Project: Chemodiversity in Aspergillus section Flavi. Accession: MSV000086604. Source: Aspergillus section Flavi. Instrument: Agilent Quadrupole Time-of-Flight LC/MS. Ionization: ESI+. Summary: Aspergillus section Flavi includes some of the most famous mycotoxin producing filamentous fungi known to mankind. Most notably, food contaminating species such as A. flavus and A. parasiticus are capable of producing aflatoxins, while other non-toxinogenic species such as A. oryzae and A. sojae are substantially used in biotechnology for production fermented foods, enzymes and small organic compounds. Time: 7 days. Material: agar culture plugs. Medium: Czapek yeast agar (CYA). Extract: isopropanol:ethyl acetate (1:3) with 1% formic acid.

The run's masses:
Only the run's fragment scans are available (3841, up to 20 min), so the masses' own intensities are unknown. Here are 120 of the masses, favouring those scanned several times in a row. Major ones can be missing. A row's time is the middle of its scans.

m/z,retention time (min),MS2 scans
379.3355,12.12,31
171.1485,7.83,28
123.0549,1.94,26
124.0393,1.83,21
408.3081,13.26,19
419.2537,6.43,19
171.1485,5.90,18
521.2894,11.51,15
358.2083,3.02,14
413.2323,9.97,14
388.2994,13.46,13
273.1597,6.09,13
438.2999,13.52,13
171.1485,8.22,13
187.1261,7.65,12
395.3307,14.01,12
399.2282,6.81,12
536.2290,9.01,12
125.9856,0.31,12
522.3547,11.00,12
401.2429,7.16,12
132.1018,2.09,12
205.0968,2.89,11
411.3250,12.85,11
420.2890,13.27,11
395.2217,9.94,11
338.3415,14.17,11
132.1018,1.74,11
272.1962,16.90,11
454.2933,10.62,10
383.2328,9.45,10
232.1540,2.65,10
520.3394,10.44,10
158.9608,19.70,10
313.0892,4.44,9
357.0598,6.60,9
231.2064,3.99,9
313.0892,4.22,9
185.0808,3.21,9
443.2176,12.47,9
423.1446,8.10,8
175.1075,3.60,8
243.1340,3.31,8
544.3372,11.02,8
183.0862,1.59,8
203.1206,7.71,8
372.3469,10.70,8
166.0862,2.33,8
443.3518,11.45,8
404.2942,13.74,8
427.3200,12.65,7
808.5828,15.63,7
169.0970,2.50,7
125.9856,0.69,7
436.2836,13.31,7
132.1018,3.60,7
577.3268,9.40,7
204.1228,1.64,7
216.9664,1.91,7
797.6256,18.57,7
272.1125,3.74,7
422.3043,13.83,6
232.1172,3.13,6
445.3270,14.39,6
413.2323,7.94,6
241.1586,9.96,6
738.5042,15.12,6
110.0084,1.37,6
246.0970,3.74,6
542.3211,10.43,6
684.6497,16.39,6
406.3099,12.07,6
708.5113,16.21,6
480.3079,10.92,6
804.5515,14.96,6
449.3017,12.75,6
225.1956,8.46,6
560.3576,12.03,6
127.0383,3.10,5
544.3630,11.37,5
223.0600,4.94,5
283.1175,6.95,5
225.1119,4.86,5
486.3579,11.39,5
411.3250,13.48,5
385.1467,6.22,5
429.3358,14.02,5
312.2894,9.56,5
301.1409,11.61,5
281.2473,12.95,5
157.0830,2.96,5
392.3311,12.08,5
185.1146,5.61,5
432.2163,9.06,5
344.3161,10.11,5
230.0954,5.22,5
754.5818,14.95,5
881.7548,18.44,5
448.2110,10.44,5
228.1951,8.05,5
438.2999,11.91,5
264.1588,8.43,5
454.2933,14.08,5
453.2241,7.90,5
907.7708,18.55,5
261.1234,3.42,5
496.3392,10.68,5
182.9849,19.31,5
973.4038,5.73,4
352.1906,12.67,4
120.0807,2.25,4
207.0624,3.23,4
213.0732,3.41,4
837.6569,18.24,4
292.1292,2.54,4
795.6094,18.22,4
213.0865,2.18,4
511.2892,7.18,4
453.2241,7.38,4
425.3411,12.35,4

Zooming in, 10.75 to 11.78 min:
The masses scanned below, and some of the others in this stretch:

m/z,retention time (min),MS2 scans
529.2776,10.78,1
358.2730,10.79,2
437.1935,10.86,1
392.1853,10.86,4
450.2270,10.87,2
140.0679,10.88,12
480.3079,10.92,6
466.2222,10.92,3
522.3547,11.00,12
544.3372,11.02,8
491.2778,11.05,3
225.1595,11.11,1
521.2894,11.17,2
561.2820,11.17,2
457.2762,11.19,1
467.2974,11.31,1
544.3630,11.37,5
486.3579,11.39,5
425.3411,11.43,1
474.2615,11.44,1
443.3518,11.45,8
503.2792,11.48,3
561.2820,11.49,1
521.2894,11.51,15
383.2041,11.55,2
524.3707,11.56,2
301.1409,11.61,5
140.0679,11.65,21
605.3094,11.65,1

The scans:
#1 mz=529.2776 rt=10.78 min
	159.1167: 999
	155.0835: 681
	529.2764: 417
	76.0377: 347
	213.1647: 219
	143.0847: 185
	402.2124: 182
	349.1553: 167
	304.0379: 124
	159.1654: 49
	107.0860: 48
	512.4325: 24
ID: Fragments with one fitting formula: 159.1167 C12H15+, 143.0847 C11H11+.

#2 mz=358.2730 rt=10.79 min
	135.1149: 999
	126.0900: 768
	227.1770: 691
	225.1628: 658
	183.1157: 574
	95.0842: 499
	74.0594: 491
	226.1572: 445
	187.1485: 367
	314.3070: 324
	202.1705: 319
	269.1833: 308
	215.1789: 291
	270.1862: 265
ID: Fragments with one fitting formula: 74.0594 C3H8NO+.

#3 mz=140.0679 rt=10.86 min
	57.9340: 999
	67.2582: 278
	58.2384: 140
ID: Tentative composition C5H11NNaO2+. This scan alone may not settle the call. Much of the strong signal is not assigned to this ion.

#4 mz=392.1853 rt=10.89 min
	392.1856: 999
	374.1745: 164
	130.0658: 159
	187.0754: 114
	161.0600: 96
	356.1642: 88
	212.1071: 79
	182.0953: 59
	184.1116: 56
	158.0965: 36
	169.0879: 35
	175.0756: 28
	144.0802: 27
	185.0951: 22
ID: Likely formula C24H25NO4 ([M+H]+, ion C24H26NO4+).
Assigned peaks: 130.0658: C9H8N+; 144.0802: C10H10N+; 158.0965: C11H12N+; 161.0600: C10H9O2+; 169.0879: C12H11N+•; 175.0756: C11H11O2+; 182.0953: C13H12N+; 184.1116: C13H14N+; 185.0951: C13H13O+; 187.0754: C12H11O2+; 212.1071: C14H14NO+; 356.1642: C24H22NO2+ (loss of 2 H2O); 374.1745: C24H24NO3+ (loss of H2O); 392.1856: precursor

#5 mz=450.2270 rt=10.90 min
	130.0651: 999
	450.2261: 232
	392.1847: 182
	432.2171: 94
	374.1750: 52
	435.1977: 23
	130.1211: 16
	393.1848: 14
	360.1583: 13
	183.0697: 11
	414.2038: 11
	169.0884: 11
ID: Ion formula C27H32NO5+; adduct and structure open.
Assigned peaks: 130.0651: C9H8N+; 374.1750: C24H24NO3+ (loss of C3H8O2); 392.1847: C24H26NO4+ (loss of C3H6O); 432.2171: C27H30NO4+ (loss of H2O); 450.2261: precursor

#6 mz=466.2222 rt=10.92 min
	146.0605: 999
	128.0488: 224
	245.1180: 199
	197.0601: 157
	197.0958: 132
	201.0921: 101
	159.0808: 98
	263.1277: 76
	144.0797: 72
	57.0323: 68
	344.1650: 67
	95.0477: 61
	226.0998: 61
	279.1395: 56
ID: Tentative composition C27H32NO6+. This scan alone may not settle the call.
Assigned peaks: 128.0488: C9H6N+; 144.0797: C10H10N+; 146.0605: C9H8NO+; 159.0808: C11H11O+; 197.0601: C13H9O2+; 197.0958: C14H13O+; 263.1277: C15H19O4+; 344.1650: C23H22NO2+

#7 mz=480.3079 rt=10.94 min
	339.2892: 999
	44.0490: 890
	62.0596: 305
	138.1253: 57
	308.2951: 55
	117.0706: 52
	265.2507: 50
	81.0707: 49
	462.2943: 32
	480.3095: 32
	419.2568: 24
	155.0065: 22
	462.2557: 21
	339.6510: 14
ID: Level 3: LPE 18:1 | C23H46NO7P | [M+H]+. Double-bond position and branching are not determined.
Assigned peaks: 44.0490: C2H6N+; 62.0596: C2H8NO+; 81.0707: C6H9+; 117.0706: C9H9+; 308.2951: C20H38NO+; 339.2892: C21H39O3+; 480.3095: precursor

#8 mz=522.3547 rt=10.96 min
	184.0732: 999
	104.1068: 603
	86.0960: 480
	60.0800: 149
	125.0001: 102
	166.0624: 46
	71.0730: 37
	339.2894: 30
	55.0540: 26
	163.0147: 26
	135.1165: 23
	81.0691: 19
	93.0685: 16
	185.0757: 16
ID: LPC 18:1, C26H52NO7P, [M+H]+; lysophosphatidylcholine by its class-specific fragments.
Assigned peaks: 60.0800: C3H10N+; 86.0960: C5H12N+; 104.1068: C5H14NO+; 125.0001: C2H6O4P+; 166.0624: C5H13NO3P+; 184.0732: C5H15NO4P+

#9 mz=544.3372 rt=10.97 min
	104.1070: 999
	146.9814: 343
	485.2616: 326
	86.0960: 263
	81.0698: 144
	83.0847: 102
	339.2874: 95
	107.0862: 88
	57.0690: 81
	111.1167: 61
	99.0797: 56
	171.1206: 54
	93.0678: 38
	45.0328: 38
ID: Comes out with scan 8, and together they fit one molecule, C26H52NO7P, as [M+H]+ there and [M+Na]+ here. Tentative: LPC 18:1 (C26H52NO7P, [M+Na]+). Belongs to lysophosphatidylcholine.
Assigned peaks: 81.0698: C6H9+; 83.0847: C6H11+; 86.0960: C5H12N+; 104.1070: C5H14NO+; 146.9814: C2H5NaO4P+; 485.2616: C23H43NaO7P+ (loss of C3H9N)

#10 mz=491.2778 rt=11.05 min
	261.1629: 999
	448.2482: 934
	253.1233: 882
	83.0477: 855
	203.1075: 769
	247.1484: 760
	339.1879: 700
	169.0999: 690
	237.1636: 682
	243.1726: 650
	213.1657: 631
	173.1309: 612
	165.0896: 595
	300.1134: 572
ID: No annotation.

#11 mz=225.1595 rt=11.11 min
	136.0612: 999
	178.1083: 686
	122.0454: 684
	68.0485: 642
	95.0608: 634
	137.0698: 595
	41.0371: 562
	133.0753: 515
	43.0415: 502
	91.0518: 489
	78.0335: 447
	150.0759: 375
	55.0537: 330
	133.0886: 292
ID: Likely formula C12H20N2O2 ([M+H]+, ion C12H21N2O2+).

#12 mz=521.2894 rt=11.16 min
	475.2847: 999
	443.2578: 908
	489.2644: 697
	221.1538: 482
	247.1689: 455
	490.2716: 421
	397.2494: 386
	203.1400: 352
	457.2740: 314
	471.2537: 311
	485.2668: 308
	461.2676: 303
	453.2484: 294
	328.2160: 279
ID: Tentative composition C32H41O6+.
Assigned peaks: 221.1538: C14H21O2+; 247.1689: C16H23O2+; 443.2578: C30H35O3+ (loss of C2H6O3); 457.2740: C31H37O3+ (loss of CH2O2 + H2O); 461.2676: C30H37O4+ (loss of C2H4O2); 471.2537: C31H35O4+; 475.2847: C31H39O4+ (loss of CH2O2); 485.2668: C32H37O4+ (loss of 2 H2O); 489.2644: C31H37O5+ (loss of CH4O); 490.2716: C31H38O5+•

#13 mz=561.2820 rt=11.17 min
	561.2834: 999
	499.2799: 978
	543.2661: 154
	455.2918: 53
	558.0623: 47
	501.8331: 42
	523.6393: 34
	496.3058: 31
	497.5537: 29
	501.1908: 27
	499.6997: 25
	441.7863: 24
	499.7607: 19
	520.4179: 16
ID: Tentative composition C32H42NaO7+.
Assigned peaks: 455.2918: C30H40NaO2+; 499.2799: C31H40NaO4+ (loss of CH2O3); 561.2834: precursor
Possible structures for C32H42O7 [M+Na]+ (probability): 8-hydroxy-22-dehydroxymethylkijanolide, CC1=CC2C=CC(C)CC23OC(=O)C(=C(O)C2(C)C(C=CC4C(O)C(C)(O)CC(C)C42)C(C)=CCC1O)C3=O, p=0.13; other, p=0.87

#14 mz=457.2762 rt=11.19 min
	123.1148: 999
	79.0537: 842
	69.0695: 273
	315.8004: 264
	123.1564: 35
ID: Fragments with one fitting formula: 79.0537 C6H7+, 69.0695 C5H9+. Candidate ion formulas, none certain: C22H42NaO8+ 0.25.

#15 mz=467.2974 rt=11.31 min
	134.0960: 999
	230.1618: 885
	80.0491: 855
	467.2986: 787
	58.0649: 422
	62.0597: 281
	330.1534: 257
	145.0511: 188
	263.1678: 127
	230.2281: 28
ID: Ion formula C24H44NaO7+; adduct and structure open. This ion alone may not settle the call. Much of the strong signal is not assigned to this ion.

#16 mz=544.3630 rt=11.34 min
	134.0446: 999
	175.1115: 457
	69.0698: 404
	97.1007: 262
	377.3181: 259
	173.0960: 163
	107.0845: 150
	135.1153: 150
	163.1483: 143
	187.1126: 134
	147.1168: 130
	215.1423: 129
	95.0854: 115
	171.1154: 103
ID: Likely formula C32H49NO6 ([M+H]+, ion C32H50NO6+).
Assigned peaks: 69.0698: C5H9+; 95.0854: C7H11+; 97.1007: C7H13+; 107.0845: C8H11+; 134.0446: C4H8NO4+; 147.1168: C11H15+; 163.1483: C12H19+; 173.0960: C12H13O+; 175.1115: C12H15O+; 215.1423: C15H19O+; 377.3181: C28H41+

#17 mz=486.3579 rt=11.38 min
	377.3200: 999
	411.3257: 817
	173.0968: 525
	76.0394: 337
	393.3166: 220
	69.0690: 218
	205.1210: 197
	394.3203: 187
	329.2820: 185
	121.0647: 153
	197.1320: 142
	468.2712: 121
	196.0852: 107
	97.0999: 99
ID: Tentative composition C30H48NO4+.
Assigned peaks: 69.0690: C5H9+; 76.0394: C2H6NO2+; 121.0647: C8H9O+; 197.1320: C15H17+; 205.1210: C13H17O2+; 329.2820: C23H37O+; 377.3200: C28H41+; 411.3257: C28H43O2+ (loss of C2H5NO2)

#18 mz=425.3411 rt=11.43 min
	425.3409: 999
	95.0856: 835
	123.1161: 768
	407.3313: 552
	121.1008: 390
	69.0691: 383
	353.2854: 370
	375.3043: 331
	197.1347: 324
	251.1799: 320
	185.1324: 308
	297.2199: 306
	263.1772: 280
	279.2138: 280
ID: The ion is best explained as C29H45O2+.
Assigned peaks: 69.0691: C5H9+; 95.0856: C7H11+; 121.1008: C9H13+; 123.1161: C9H15+; 185.1324: C14H17+; 251.1799: C19H23+; 297.2199: C21H29O+; 375.3043: C28H39+; 407.3313: C29H43O+ (loss of H2O); 425.3409: precursor

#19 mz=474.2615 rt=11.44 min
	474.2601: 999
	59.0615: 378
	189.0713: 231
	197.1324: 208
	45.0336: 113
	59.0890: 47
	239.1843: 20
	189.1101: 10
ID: Ion formula C28H37NNaO4+; adduct and structure open. This ion alone may not settle the call.

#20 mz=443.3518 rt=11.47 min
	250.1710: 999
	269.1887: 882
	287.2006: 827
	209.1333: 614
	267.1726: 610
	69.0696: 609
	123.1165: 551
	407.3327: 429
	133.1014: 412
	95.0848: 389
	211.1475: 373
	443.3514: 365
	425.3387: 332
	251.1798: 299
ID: Ion formula C29H47O3+; adduct and structure open.

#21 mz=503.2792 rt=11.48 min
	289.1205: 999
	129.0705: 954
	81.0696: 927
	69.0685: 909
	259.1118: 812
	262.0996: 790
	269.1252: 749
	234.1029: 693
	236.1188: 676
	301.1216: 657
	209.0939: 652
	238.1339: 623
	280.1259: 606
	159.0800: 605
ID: Tentative composition C32H39O5+. This ion alone may not settle the call.

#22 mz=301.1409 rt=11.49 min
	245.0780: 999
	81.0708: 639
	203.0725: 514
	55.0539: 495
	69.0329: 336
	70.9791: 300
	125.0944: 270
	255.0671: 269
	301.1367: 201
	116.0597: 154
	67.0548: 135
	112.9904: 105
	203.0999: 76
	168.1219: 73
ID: Tentative composition C16H22NaO4+.
Assigned peaks: 55.0539: C4H7+; 67.0548: C5H7+; 69.0329: C4H5O+; 125.0944: C6H14NaO+; 245.0780: C12H14NaO4+ (loss of C4H8)

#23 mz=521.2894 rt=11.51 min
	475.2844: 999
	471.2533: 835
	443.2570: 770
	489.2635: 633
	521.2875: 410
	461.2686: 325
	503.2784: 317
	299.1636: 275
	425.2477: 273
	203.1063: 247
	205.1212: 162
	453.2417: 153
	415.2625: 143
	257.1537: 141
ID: Ion formula C32H41O6+; adduct and structure open.
Assigned peaks: 203.1063: C13H15O2+; 205.1212: C13H17O2+; 257.1537: C17H21O2+; 299.1636: C19H23O3+; 415.2625: C29H35O2+; 425.2477: C30H33O2+; 443.2570: C30H35O3+ (loss of C2H6O3); 453.2417: C31H33O3+; 461.2686: C30H37O4+ (loss of C2H4O2); 471.2533: C31H35O4+; 475.2844: C31H39O4+ (loss of CH2O2); 489.2635: C31H37O5+ (loss of CH4O); 503.2784: C32H39O5+ (loss of H2O); 521.2875: precursor

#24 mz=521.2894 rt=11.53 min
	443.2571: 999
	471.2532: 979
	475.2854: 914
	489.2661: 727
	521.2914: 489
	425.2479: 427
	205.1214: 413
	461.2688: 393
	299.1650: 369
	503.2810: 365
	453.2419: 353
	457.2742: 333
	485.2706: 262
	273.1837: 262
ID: Ion formula C32H41O6+; adduct and structure open.
Assigned peaks: 205.1214: C13H17O2+; 273.1837: C18H25O2+; 425.2479: C30H33O2+; 443.2571: C30H35O3+ (loss of C2H6O3); 453.2419: C31H33O3+; 457.2742: C31H37O3+ (loss of CH2O2 + H2O); 461.2688: C30H37O4+ (loss of C2H4O2); 471.2532: C31H35O4+; 475.2854: C31H39O4+ (loss of CH2O2); 521.2914: precursor

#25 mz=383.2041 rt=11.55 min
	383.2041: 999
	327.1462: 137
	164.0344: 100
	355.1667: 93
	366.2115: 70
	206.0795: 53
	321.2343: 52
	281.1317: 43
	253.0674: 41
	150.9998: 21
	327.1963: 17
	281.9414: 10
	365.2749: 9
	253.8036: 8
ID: Tentative composition C18H32NaO7+.

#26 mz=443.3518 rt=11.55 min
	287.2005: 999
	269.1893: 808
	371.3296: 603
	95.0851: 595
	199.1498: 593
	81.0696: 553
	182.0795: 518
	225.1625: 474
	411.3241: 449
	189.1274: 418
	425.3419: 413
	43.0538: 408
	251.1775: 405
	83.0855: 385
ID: Precursor ion composition C29H47O3+; no structure assigned.
Assigned peaks: 43.0538: C3H7+; 81.0696: C6H9+; 83.0855: C6H11+; 95.0851: C7H11+; 189.1274: C13H17O+; 225.1625: C17H21+; 269.1893: C19H25O+; 287.2005: C19H27O2+; 371.3296: C26H43O+ (loss of C3H4O2); 411.3241: C28H43O2+ (loss of CH4O); 425.3419: C29H45O2+ (loss of H2O)

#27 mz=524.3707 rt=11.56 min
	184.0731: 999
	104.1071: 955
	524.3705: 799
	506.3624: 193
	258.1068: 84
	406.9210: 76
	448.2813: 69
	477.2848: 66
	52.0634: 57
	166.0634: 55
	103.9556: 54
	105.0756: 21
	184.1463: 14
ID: Lipid: LPC 18:0 (C26H54NO7P, [M+H]+). Branching and the place of the chain on the backbone are not determined.
Assigned peaks: 104.1071: C5H14NO+; 166.0634: C5H13NO3P+; 184.0731: C5H15NO4P+; 524.3705: precursor

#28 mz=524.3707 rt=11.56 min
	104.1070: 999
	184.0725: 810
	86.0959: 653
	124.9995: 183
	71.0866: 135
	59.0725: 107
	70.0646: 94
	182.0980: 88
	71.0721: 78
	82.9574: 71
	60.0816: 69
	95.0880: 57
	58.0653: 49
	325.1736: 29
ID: LPC 18:0, C26H54NO7P, [M+H]+; lysophosphatidylcholine by its class-specific fragments.
Assigned peaks: 58.0653: C3H8N+; 60.0816: C3H10N+; 70.0646: C4H8N+; 86.0959: C5H12N+; 104.1070: C5H14NO+; 124.9995: C2H6O4P+; 184.0725: C5H15NO4P+

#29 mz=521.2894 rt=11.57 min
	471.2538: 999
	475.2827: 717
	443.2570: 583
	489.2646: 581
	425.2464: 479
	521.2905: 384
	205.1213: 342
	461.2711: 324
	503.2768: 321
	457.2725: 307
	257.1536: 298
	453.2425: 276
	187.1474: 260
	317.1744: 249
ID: Ion formula C32H41O6+; adduct and structure open.
Assigned peaks: 187.1474: C14H19+; 205.1213: C13H17O2+; 257.1536: C17H21O2+; 317.1744: C19H25O4+; 425.2464: C30H33O2+; 443.2570: C30H35O3+ (loss of C2H6O3); 453.2425: C31H33O3+; 457.2725: C31H37O3+ (loss of CH2O2 + H2O); 471.2538: C31H35O4+; 475.2827: C31H39O4+ (loss of CH2O2); 489.2646: C31H37O5+ (loss of CH4O); 503.2768: C32H39O5+ (loss of H2O); 521.2905: precursor

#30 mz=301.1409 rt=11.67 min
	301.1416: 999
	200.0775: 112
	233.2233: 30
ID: Tentative composition C16H22NaO4+. This scan alone may not settle the call.

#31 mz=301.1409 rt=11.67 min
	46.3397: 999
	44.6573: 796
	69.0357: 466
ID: Tentative composition C16H22NaO4+. This scan alone may not settle the call. Much of the strong signal is not assigned to this ion.

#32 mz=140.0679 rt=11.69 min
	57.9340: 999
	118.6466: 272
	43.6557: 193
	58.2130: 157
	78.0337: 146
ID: Tentative composition C5H11NNaO2+. This scan alone may not settle the call. Much of the strong signal is not assigned to this ion.

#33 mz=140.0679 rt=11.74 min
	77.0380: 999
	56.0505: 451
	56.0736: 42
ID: Tentative composition C5H11NNaO2+. This scan alone may not settle the call. Much of the strong signal is not assigned to this ion.

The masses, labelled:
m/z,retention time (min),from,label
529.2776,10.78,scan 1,unlabelled
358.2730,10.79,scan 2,unlabelled
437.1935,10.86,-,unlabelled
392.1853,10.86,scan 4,probably C24H25NO4 [M+H]+
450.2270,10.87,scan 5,C27H32NO5+
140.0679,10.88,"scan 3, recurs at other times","tentatively C5H11NNaO2+ (the spectrum may be mixed) (perhaps background, or a peak's tail)"
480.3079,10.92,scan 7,"LPE 18:1, C23H46NO7P [M+H]+"
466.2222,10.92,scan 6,tentatively C27H32NO6+
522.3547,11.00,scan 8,"LPC 18:1, C26H52NO7P [M+H]+"
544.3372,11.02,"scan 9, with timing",probably [M+Na]+ of the molecule that gives 522.3547 (LPC 18:1)
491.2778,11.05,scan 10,unlabelled
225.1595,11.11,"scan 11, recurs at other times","probably C12H20N2O2 [M+H]+ (perhaps background, or a peak's tail)"
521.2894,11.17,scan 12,tentatively C32H41O6+
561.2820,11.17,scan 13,tentatively C32H42NaO7+
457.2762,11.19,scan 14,unlabelled
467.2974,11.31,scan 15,probably C24H44NaO7+ (the spectrum may be mixed)
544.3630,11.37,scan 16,probably C32H49NO6 [M+H]+
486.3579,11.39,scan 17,tentatively C30H48NO4+
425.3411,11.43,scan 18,C29H45O2+
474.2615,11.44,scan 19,probably C28H37NNaO4+
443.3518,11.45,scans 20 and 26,probably C29H47O3+
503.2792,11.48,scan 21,tentatively C32H39O5+
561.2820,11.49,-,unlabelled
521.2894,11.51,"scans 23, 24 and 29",C32H41O6+
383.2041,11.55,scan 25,tentatively C18H32NaO7+
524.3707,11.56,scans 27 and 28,"LPC 18:0, C26H54NO7P [M+H]+"
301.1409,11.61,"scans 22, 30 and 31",tentatively C16H22NaO4+
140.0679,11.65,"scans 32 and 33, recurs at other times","tentatively C5H11NNaO2+ (the spectrum may be mixed) (perhaps background, or a peak's tail)"
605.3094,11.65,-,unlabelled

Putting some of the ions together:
- At 11.00 min, 2 masses probably come from one molecule, LPC 18:1 (C26H52NO7P): 522.3547 [M+H]+ and 544.3372 [M+Na]+.